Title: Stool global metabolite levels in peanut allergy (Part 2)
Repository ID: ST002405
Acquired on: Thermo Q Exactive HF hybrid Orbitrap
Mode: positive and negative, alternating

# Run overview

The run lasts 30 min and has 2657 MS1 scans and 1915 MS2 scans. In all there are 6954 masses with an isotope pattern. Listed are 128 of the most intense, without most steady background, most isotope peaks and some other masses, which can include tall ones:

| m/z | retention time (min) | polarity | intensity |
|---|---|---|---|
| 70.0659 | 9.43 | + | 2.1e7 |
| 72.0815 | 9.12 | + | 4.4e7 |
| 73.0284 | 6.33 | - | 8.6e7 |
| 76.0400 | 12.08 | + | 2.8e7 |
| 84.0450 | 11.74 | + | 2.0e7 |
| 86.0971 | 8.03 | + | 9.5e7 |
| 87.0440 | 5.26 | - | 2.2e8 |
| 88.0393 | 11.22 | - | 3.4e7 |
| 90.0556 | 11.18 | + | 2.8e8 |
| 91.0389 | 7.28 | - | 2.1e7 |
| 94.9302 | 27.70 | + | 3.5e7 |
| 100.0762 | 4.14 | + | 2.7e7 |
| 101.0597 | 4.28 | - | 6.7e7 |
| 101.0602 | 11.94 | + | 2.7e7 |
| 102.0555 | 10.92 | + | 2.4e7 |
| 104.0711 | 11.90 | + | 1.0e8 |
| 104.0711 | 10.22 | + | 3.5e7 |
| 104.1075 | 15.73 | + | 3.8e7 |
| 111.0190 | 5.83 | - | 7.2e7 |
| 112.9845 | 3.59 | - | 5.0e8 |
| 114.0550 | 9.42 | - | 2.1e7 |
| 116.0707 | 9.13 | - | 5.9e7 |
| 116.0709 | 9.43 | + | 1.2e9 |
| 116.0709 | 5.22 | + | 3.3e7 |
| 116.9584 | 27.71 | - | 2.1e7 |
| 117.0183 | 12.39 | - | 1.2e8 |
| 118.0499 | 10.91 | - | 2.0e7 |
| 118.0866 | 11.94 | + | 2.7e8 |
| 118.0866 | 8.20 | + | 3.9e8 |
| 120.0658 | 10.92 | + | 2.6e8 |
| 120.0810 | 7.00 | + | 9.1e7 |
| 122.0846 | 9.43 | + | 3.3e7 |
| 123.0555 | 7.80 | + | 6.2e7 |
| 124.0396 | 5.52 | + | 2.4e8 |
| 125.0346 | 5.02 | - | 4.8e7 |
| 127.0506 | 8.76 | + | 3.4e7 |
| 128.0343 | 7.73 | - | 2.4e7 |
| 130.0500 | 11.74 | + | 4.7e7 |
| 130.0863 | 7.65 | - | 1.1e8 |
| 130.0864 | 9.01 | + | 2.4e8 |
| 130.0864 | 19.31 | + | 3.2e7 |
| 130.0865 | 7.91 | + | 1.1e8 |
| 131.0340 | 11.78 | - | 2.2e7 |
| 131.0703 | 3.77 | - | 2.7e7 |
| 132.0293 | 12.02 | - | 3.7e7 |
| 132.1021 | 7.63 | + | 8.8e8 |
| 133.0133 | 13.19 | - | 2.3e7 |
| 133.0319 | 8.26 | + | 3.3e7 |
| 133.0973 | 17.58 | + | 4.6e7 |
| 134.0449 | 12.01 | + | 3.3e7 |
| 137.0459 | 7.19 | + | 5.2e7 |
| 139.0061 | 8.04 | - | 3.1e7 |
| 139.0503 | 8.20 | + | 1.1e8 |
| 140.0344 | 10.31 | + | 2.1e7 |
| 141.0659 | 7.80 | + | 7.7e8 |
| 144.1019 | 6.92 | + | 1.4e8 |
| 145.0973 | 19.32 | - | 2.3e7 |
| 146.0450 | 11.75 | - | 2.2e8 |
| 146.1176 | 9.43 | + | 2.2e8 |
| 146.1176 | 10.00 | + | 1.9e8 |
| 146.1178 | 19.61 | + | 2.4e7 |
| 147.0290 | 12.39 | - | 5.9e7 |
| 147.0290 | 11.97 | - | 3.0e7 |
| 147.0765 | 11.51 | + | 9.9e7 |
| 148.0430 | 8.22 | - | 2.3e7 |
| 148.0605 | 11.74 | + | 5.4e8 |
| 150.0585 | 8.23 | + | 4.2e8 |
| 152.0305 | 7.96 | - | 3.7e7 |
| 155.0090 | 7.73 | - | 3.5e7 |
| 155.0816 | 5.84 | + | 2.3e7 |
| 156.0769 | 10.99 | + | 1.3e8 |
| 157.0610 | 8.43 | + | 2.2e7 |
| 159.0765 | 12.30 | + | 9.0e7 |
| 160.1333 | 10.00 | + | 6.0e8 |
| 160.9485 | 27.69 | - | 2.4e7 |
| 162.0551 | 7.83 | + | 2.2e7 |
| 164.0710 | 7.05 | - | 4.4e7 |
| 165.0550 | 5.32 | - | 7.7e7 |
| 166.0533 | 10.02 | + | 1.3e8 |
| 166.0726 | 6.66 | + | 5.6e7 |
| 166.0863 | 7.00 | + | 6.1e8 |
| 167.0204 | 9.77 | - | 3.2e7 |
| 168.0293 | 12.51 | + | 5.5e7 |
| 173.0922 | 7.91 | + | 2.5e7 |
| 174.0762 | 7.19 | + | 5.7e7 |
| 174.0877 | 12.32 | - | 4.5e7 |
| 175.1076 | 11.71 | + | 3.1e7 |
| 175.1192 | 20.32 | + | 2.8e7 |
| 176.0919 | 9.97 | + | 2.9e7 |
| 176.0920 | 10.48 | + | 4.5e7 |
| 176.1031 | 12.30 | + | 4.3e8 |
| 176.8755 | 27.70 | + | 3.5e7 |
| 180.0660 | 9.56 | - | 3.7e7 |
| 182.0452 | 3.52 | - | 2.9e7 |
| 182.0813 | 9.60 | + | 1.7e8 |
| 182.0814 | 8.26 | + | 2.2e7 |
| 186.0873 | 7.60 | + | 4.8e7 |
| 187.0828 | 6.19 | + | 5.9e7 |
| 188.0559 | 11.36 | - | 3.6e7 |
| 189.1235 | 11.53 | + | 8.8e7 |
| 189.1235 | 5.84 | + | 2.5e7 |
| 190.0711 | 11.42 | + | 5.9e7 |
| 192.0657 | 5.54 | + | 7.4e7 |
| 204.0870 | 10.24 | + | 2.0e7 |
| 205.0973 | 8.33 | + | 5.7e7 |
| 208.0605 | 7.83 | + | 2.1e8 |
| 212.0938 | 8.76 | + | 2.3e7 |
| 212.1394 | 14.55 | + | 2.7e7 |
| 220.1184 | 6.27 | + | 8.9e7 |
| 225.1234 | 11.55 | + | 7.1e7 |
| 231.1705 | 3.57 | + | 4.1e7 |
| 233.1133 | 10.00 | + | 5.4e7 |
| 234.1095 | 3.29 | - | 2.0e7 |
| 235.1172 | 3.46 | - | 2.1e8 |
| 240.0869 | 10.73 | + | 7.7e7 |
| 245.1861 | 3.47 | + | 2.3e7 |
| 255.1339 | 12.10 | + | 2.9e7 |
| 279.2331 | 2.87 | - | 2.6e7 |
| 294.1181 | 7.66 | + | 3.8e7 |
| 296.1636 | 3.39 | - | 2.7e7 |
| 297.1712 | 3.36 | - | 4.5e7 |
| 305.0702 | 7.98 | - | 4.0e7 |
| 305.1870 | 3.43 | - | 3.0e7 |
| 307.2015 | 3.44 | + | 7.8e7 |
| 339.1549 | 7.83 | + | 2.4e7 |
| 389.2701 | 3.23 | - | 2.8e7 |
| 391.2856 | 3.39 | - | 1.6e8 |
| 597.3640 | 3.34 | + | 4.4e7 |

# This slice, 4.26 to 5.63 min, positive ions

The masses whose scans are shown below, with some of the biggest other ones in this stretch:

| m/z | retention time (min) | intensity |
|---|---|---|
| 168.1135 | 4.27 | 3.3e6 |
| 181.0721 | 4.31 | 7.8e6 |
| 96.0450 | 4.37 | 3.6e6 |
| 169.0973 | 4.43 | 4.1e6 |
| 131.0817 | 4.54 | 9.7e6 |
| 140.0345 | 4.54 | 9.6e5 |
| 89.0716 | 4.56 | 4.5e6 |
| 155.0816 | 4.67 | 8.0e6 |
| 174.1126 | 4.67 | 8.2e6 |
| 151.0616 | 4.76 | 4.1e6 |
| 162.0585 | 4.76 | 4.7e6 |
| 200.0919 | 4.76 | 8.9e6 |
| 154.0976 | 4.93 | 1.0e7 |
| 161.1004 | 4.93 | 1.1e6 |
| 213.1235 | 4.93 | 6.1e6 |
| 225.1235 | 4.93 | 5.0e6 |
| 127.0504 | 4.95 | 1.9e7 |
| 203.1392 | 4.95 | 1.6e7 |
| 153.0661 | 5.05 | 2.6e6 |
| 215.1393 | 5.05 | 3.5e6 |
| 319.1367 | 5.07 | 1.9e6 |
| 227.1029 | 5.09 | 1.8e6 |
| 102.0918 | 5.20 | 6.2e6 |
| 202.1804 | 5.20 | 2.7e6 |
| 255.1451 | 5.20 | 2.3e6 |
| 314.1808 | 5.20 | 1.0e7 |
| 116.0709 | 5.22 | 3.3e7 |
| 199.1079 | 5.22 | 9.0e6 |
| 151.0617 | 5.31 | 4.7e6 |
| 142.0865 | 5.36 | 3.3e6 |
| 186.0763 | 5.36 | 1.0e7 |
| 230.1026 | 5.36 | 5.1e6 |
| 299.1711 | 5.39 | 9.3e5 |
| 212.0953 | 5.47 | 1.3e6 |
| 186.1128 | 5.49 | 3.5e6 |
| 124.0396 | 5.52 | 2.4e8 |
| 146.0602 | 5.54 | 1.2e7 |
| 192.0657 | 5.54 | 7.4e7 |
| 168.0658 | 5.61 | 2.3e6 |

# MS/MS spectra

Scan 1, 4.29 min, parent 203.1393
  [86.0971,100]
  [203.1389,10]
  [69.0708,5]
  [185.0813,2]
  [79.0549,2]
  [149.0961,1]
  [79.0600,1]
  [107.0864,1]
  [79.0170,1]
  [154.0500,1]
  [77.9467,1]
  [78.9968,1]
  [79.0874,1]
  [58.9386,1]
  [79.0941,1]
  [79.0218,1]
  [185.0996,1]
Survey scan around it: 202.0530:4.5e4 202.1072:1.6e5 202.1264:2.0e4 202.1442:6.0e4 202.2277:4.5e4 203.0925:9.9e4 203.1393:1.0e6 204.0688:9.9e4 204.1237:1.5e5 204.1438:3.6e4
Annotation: Tentative composition C9H19N2O3+. Estimated probability 0.84. Class: Carboxylic acids and derivatives.
Chance of each structure for C9H18N2O3 [M+H]+:
- Leu-ala, CC(C)CC(N)C(=O)NC(C)C(=O)O: 0.18
- H-ile-ala-oh, CCC(C)C(N)C(=O)NC(C)C(=O)O: 0.04
- Ala-Ile, CCC(C)C(NC(=O)C(C)N)C(=O)O: 0.04
- Ala-Leu, CC(C)CC(NC(=O)C(C)N)C(=O)O: 0.03
- other: 0.71
Peaks:
- m/z 69.0708 C5H9+
- m/z 86.0971 C5H12N+
- m/z 203.1389 C9H19N2O3+ precursor

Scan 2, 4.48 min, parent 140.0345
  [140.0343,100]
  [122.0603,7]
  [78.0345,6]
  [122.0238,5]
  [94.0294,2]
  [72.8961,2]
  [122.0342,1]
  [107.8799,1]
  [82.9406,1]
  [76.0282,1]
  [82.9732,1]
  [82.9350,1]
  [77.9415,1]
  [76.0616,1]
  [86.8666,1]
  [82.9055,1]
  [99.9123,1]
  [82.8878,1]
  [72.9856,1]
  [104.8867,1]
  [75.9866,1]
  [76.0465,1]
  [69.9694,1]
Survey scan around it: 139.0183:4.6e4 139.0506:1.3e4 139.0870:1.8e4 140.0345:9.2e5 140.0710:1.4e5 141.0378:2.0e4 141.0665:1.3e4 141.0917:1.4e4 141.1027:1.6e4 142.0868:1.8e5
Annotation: Composition C6H6NO3+; not identified further.

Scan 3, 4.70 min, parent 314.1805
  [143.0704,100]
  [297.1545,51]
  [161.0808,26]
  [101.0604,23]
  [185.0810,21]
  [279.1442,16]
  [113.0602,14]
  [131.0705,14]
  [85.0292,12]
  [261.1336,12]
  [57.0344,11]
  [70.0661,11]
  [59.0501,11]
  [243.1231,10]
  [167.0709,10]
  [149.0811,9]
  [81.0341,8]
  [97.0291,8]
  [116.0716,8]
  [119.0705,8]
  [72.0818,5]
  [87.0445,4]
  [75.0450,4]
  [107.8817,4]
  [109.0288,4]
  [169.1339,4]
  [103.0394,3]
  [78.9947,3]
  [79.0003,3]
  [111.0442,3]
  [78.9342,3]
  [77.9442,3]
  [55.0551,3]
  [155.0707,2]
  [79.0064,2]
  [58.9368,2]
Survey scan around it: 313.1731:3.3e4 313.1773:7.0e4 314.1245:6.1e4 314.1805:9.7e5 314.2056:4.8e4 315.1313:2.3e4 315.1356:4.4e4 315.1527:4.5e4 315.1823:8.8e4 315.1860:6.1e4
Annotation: Ion C12H28NO8+, likely [M+NH4]+ of C12H24O8; structure open. A better scan would help confirm this. Estimated probability 0.74.
Peaks:
- m/z 57.0344 C3H5O+
- m/z 59.0501 C3H7O+
- m/z 75.0450 C3H7O2+
- m/z 81.0341 C5H5O+
- m/z 85.0292 C4H5O2+
- m/z 87.0445 C4H7O2+
- m/z 97.0291 C5H5O2+
- m/z 101.0604 C5H9O2+
- m/z 113.0602 C6H9O2+
- m/z 119.0705 C5H11O3+
- m/z 131.0705 C6H11O3+
- m/z 143.0704 C7H11O3+
- m/z 149.0811 C6H13O4+
- m/z 161.0808 C7H13O4+
- m/z 167.0709 C9H11O3+
- m/z 185.0810 C9H13O4+
- m/z 243.1231 C12H19O5+
- m/z 261.1336 C12H21O6+
- m/z 279.1442 C12H23O7+
- m/z 297.1545 C12H25O8+

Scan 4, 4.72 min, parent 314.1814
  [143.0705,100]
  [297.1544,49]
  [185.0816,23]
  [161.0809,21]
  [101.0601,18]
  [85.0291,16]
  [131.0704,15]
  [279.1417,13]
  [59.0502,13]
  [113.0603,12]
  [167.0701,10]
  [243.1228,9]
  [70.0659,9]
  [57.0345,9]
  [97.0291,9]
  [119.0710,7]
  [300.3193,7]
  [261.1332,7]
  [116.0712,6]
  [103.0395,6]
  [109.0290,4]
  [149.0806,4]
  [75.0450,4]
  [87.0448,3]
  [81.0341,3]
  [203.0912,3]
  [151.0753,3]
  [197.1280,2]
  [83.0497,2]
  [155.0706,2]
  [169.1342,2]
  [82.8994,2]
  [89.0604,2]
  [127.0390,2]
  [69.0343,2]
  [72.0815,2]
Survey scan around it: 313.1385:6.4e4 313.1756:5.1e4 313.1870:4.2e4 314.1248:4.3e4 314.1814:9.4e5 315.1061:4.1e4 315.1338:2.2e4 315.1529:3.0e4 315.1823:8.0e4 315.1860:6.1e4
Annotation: Tentative composition C12H28NO8+. A better scan would help confirm this. Estimated probability 0.75.
Peaks:
- m/z 57.0345 C3H5O+
- m/z 59.0502 C3H7O+
- m/z 85.0291 C4H5O2+
- m/z 97.0291 C5H5O2+
- m/z 101.0601 C5H9O2+
- m/z 103.0395 C4H7O3+
- m/z 113.0603 C6H9O2+
- m/z 119.0710 C5H11O3+
- m/z 131.0704 C6H11O3+
- m/z 143.0705 C7H11O3+
- m/z 161.0809 C7H13O4+
- m/z 167.0701 C9H11O3+
- m/z 185.0816 C9H13O4+
- m/z 243.1228 C12H19O5+
- m/z 261.1332 C12H21O6+
- m/z 297.1544 C12H25O8+

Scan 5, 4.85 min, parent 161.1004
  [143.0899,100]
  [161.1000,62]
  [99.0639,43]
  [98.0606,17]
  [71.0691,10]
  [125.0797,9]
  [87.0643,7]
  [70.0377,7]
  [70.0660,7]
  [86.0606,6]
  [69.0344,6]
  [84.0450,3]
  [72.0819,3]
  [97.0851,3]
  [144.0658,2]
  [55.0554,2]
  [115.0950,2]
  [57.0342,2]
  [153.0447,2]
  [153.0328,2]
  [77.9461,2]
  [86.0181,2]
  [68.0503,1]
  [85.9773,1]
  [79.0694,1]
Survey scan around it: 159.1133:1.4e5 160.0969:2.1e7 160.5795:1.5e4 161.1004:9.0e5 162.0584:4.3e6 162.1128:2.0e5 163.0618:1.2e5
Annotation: Neutral losses: H2O to 143.0899.

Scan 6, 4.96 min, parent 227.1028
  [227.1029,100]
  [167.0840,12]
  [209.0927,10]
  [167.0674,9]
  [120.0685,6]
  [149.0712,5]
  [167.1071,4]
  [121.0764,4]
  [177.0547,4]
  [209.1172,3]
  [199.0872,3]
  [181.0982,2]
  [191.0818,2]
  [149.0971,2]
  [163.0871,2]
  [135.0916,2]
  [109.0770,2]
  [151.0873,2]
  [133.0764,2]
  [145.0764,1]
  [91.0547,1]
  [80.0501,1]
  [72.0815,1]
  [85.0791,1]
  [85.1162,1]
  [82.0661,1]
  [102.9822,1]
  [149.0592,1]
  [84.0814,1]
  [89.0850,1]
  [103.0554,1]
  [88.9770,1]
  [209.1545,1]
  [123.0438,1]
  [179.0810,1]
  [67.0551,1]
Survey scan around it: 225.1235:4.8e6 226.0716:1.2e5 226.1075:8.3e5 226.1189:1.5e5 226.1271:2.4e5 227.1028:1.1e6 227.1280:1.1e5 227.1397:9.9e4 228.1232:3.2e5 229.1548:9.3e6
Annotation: Tentative composition C10H15N2O4+. Another ion of the same compound would help confirm this. Estimated probability 0.82.
Peaks:
- m/z 67.0551 C5H7+
- m/z 72.0815 C4H10N+
- m/z 80.0501 C5H6N+
- m/z 82.0661 C5H8N+
- m/z 84.0814 C5H10N+
- m/z 91.0547 C7H7+
- m/z 103.0554 C8H7+
- m/z 109.0770 C6H9N2+
- m/z 120.0685 C7H8N2+•
- m/z 121.0764 C7H9N2+
- m/z 123.0438 C7H7O2+
- m/z 133.0764 C8H9N2+
- m/z 135.0916 C8H11N2+
- m/z 145.0764 C9H9N2+
- m/z 149.0592 C9H9O2+
- m/z 149.0712 C8H9N2O+
- m/z 151.0873 C8H11N2O+
- m/z 163.0871 C9H11N2O+
- m/z 179.0810 C9H11N2O2+
- m/z 181.0982 C9H13N2O2+
- m/z 191.0818 C10H11N2O2+
- m/z 209.0927 C10H13N2O3+
- m/z 227.1029 C10H15N2O4+ precursor

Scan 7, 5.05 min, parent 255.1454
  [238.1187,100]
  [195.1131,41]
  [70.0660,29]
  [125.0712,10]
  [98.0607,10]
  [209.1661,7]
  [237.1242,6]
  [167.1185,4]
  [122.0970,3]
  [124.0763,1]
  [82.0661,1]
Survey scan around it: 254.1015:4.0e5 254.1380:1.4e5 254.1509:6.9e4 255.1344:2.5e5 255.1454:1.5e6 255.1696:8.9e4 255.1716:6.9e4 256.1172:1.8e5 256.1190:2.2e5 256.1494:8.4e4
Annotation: Ion C11H19N4O3+, likely [M+H]+ of C11H18N4O3; structure open. Estimated probability 0.81.
Chance of each structure for C11H18N4O3 [M+H]+:
- NC(=O)NCCCC1NC(=O)C2CCCN2C1=O (in silico): 0.20
- other: 0.80
Peaks:
- m/z 70.0660 C4H8N+
- m/z 98.0607 C5H8NO+
- m/z 125.0712 C6H9N2O+
- m/z 167.1185 C9H15N2O+
- m/z 195.1131 C10H15N2O2+
- m/z 238.1187 C11H16N3O3+

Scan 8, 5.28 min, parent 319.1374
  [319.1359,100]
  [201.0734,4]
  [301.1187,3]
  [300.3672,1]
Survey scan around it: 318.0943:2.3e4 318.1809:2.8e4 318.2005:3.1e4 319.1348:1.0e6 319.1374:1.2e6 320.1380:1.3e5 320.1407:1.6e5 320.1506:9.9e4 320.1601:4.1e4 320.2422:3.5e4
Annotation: Tentative composition C12H24NaO8+.

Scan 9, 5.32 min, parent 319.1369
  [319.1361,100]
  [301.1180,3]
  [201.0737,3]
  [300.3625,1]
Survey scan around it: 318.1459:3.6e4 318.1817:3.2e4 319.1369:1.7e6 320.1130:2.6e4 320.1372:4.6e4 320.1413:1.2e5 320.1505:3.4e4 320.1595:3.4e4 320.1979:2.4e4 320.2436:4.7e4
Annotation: Tentative composition C12H24NaO8+.

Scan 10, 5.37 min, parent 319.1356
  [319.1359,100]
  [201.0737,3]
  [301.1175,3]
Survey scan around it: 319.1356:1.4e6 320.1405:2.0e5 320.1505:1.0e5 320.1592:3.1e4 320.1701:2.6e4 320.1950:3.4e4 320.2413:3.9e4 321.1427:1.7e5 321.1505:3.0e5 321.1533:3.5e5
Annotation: Tentative composition C12H24NaO8+. Estimated probability 0.72.
Peaks:
- m/z 201.0737 C7H14NaO5+
- m/z 319.1359 C12H24NaO8+ precursor

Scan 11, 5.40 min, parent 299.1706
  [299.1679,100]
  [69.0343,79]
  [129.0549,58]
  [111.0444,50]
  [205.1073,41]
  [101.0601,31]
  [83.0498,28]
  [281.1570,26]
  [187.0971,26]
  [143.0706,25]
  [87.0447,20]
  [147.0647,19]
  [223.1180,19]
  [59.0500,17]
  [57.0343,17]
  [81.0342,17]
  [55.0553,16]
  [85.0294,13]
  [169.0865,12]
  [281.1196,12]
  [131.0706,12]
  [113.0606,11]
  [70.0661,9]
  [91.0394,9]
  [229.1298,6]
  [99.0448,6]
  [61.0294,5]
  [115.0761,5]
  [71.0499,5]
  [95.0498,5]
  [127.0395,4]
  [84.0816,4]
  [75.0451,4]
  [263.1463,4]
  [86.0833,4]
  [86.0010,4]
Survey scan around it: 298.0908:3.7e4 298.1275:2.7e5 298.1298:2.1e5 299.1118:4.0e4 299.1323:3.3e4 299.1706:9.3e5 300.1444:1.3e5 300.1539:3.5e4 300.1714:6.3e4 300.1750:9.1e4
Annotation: Formula candidates: C13H23N4O4+, score 0.14. Low-mass fragments fit 99.0448 C5H7O2+, 95.0498 C6H7O+, 91.0394 C3H7O3+, 87.0447 C4H7O2+, 85.0294 C4H5O2+, 84.0816 C5H10N+, 83.0498 C5H7O+, 81.0342 C5H5O+, 71.0499 C4H7O+, 70.0661 C4H8N+, 69.0343 C4H5O+, 61.0294 C2H5O2+, 59.0500 C3H7O+, 57.0343 C3H5O+.

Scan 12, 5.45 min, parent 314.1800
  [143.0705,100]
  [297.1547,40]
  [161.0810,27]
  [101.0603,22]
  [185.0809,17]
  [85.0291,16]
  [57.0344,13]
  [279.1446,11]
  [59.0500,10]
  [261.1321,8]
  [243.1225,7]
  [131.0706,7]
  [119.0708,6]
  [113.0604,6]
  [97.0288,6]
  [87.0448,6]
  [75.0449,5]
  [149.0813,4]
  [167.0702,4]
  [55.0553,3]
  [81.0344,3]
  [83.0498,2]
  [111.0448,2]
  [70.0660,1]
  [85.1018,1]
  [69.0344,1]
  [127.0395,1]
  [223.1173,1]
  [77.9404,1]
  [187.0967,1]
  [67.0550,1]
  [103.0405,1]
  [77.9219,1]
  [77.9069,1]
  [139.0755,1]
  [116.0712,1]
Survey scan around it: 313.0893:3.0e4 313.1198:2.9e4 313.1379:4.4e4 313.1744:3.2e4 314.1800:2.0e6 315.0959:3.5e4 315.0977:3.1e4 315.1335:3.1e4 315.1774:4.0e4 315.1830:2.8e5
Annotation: Tentative composition C12H28NO8+. Another ion of the same compound would help confirm this. Estimated probability 0.55.
Peaks:
- m/z 57.0344 C3H5O+
- m/z 59.0500 C3H7O+
- m/z 75.0449 C3H7O2+
- m/z 85.0291 C4H5O2+
- m/z 87.0448 C4H7O2+
- m/z 97.0288 C5H5O2+
- m/z 101.0603 C5H9O2+
- m/z 113.0604 C6H9O2+
- m/z 119.0708 C5H11O3+
- m/z 131.0706 C6H11O3+
- m/z 143.0705 C7H11O3+
- m/z 149.0813 C6H13O4+
- m/z 161.0810 C7H13O4+
- m/z 167.0702 C9H11O3+
- m/z 185.0809 C9H13O4+
- m/z 243.1225 C12H19O5+
- m/z 279.1446 C12H23O7+
- m/z 297.1547 C12H25O8+

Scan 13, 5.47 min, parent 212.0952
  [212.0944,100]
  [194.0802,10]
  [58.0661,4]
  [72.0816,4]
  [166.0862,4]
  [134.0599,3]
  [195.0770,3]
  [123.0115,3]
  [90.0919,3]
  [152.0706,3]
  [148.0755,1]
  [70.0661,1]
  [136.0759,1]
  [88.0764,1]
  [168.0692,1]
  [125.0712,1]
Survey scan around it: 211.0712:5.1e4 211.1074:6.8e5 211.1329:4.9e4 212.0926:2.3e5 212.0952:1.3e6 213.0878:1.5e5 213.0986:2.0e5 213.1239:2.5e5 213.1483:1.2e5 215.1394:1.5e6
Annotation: Tentative composition C7H18NO4S+. The call may need more than this one scan.

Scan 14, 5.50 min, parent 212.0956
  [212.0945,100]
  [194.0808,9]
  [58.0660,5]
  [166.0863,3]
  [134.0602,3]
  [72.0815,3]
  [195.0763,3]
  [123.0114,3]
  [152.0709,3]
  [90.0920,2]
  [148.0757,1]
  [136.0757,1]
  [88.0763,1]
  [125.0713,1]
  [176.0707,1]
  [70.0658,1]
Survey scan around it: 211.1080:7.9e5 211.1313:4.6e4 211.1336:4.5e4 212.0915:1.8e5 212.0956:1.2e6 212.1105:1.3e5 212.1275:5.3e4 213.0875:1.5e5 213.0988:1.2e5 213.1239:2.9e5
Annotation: Tentative composition C7H18NO4S+. The call may need more than this one scan.

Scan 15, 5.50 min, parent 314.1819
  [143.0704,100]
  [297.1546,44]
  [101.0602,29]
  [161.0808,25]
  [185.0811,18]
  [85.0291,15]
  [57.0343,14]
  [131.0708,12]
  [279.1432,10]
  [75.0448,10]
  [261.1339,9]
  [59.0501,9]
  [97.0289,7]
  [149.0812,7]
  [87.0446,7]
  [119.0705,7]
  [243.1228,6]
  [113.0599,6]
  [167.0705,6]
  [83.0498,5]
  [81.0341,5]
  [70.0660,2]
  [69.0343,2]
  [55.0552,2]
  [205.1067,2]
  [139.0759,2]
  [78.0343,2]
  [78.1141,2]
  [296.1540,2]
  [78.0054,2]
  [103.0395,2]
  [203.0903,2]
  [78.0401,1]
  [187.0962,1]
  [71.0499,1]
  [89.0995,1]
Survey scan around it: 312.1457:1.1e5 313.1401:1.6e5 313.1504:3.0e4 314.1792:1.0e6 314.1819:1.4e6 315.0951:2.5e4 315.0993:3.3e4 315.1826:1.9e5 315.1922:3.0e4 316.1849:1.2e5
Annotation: Tentative composition C12H28NO8+. Another ion of the same compound would help confirm this. Estimated probability 0.70.
Peaks:
- m/z 57.0343 C3H5O+
- m/z 59.0501 C3H7O+
- m/z 75.0448 C3H7O2+
- m/z 81.0341 C5H5O+
- m/z 83.0498 C5H7O+
- m/z 85.0291 C4H5O2+
- m/z 87.0446 C4H7O2+
- m/z 97.0289 C5H5O2+
- m/z 101.0602 C5H9O2+
- m/z 113.0599 C6H9O2+
- m/z 119.0705 C5H11O3+
- m/z 131.0708 C6H11O3+
- m/z 143.0704 C7H11O3+
- m/z 149.0812 C6H13O4+
- m/z 161.0808 C7H13O4+
- m/z 167.0705 C9H11O3+
- m/z 185.0811 C9H13O4+
- m/z 243.1228 C12H19O5+
- m/z 261.1339 C12H21O6+
- m/z 279.1432 C12H23O7+
- m/z 297.1546 C12H25O8+

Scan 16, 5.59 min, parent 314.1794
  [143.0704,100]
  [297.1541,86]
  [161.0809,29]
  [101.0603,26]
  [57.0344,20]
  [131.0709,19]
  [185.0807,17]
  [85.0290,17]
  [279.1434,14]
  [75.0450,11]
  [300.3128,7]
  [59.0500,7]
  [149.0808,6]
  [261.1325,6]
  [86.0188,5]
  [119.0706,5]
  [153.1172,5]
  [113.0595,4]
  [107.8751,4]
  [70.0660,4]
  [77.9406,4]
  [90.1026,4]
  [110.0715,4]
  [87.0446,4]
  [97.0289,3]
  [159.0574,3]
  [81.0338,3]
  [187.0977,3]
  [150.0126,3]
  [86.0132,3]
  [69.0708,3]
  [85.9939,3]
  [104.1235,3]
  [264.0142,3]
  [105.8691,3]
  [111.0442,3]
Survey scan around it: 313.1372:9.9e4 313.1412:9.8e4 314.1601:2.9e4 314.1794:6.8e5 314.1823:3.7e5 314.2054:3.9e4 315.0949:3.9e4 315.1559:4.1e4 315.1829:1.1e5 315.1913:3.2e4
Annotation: Formula candidates: C12H28NO8+, score 0.66. Top candidate: [M+NH4]+ of C12H24O8. If C12H28NO8+: assigned product ions: 297.1541 C12H25O8+, 279.1434 C12H23O7+, 261.1325 C12H21O6+, 185.0807 C9H13O4+, 161.0809 C7H13O4+, 149.0808 C6H13O4+, 143.0704 C7H11O3+, 131.0709 C6H11O3+, 119.0706 C5H11O3+, 113.0595 C6H9O2+, 101.0603 C5H9O2+, 85.0290 C4H5O2+, 75.0450 C3H7O2+, 59.0500 C3H7O+, 57.0344 C3H5O+. Neutral losses: NH3 to 297.1541, H2O + NH3 to 279.1434.

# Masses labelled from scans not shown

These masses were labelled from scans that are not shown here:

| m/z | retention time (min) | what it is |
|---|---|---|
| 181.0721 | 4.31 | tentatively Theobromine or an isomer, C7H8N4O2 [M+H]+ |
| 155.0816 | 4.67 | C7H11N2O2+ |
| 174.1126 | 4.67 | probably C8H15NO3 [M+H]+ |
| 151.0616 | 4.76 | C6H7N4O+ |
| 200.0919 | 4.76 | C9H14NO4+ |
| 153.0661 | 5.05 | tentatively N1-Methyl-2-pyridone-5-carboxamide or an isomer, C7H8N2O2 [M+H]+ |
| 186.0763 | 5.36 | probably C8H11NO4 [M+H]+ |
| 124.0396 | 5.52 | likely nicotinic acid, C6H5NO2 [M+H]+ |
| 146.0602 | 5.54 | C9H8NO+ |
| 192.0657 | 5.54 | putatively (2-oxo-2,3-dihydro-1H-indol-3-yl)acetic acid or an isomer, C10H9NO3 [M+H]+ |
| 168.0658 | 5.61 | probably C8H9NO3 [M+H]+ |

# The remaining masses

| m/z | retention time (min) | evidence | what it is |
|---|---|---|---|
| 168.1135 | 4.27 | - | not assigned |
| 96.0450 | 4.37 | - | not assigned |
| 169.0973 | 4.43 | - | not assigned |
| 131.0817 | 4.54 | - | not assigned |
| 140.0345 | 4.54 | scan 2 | probably C6H6NO3+ |
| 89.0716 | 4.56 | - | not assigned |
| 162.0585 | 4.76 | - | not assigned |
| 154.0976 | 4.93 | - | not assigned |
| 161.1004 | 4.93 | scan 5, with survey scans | probably an isotope peak of 160.0969 |
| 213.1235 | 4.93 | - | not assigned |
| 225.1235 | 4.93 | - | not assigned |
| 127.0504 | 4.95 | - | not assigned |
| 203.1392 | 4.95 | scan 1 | tentatively C9H19N2O3+ |
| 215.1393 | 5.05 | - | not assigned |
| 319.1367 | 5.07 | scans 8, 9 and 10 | tentatively C12H24NaO8+ |
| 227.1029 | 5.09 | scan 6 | tentatively C10H15N2O4+ |
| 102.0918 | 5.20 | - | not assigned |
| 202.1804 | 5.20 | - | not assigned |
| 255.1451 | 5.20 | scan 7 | probably C11H18N4O3 [M+H]+ |
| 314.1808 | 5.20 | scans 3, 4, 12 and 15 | probably C12H24O8 [M+NH4]+ |
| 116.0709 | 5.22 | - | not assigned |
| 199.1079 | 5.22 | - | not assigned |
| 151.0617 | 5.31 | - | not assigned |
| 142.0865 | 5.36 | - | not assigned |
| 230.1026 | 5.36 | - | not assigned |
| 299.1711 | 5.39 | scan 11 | not assigned |
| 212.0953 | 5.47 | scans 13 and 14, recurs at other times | tentatively C7H18NO4S+ (perhaps background, or a peak's tail) |
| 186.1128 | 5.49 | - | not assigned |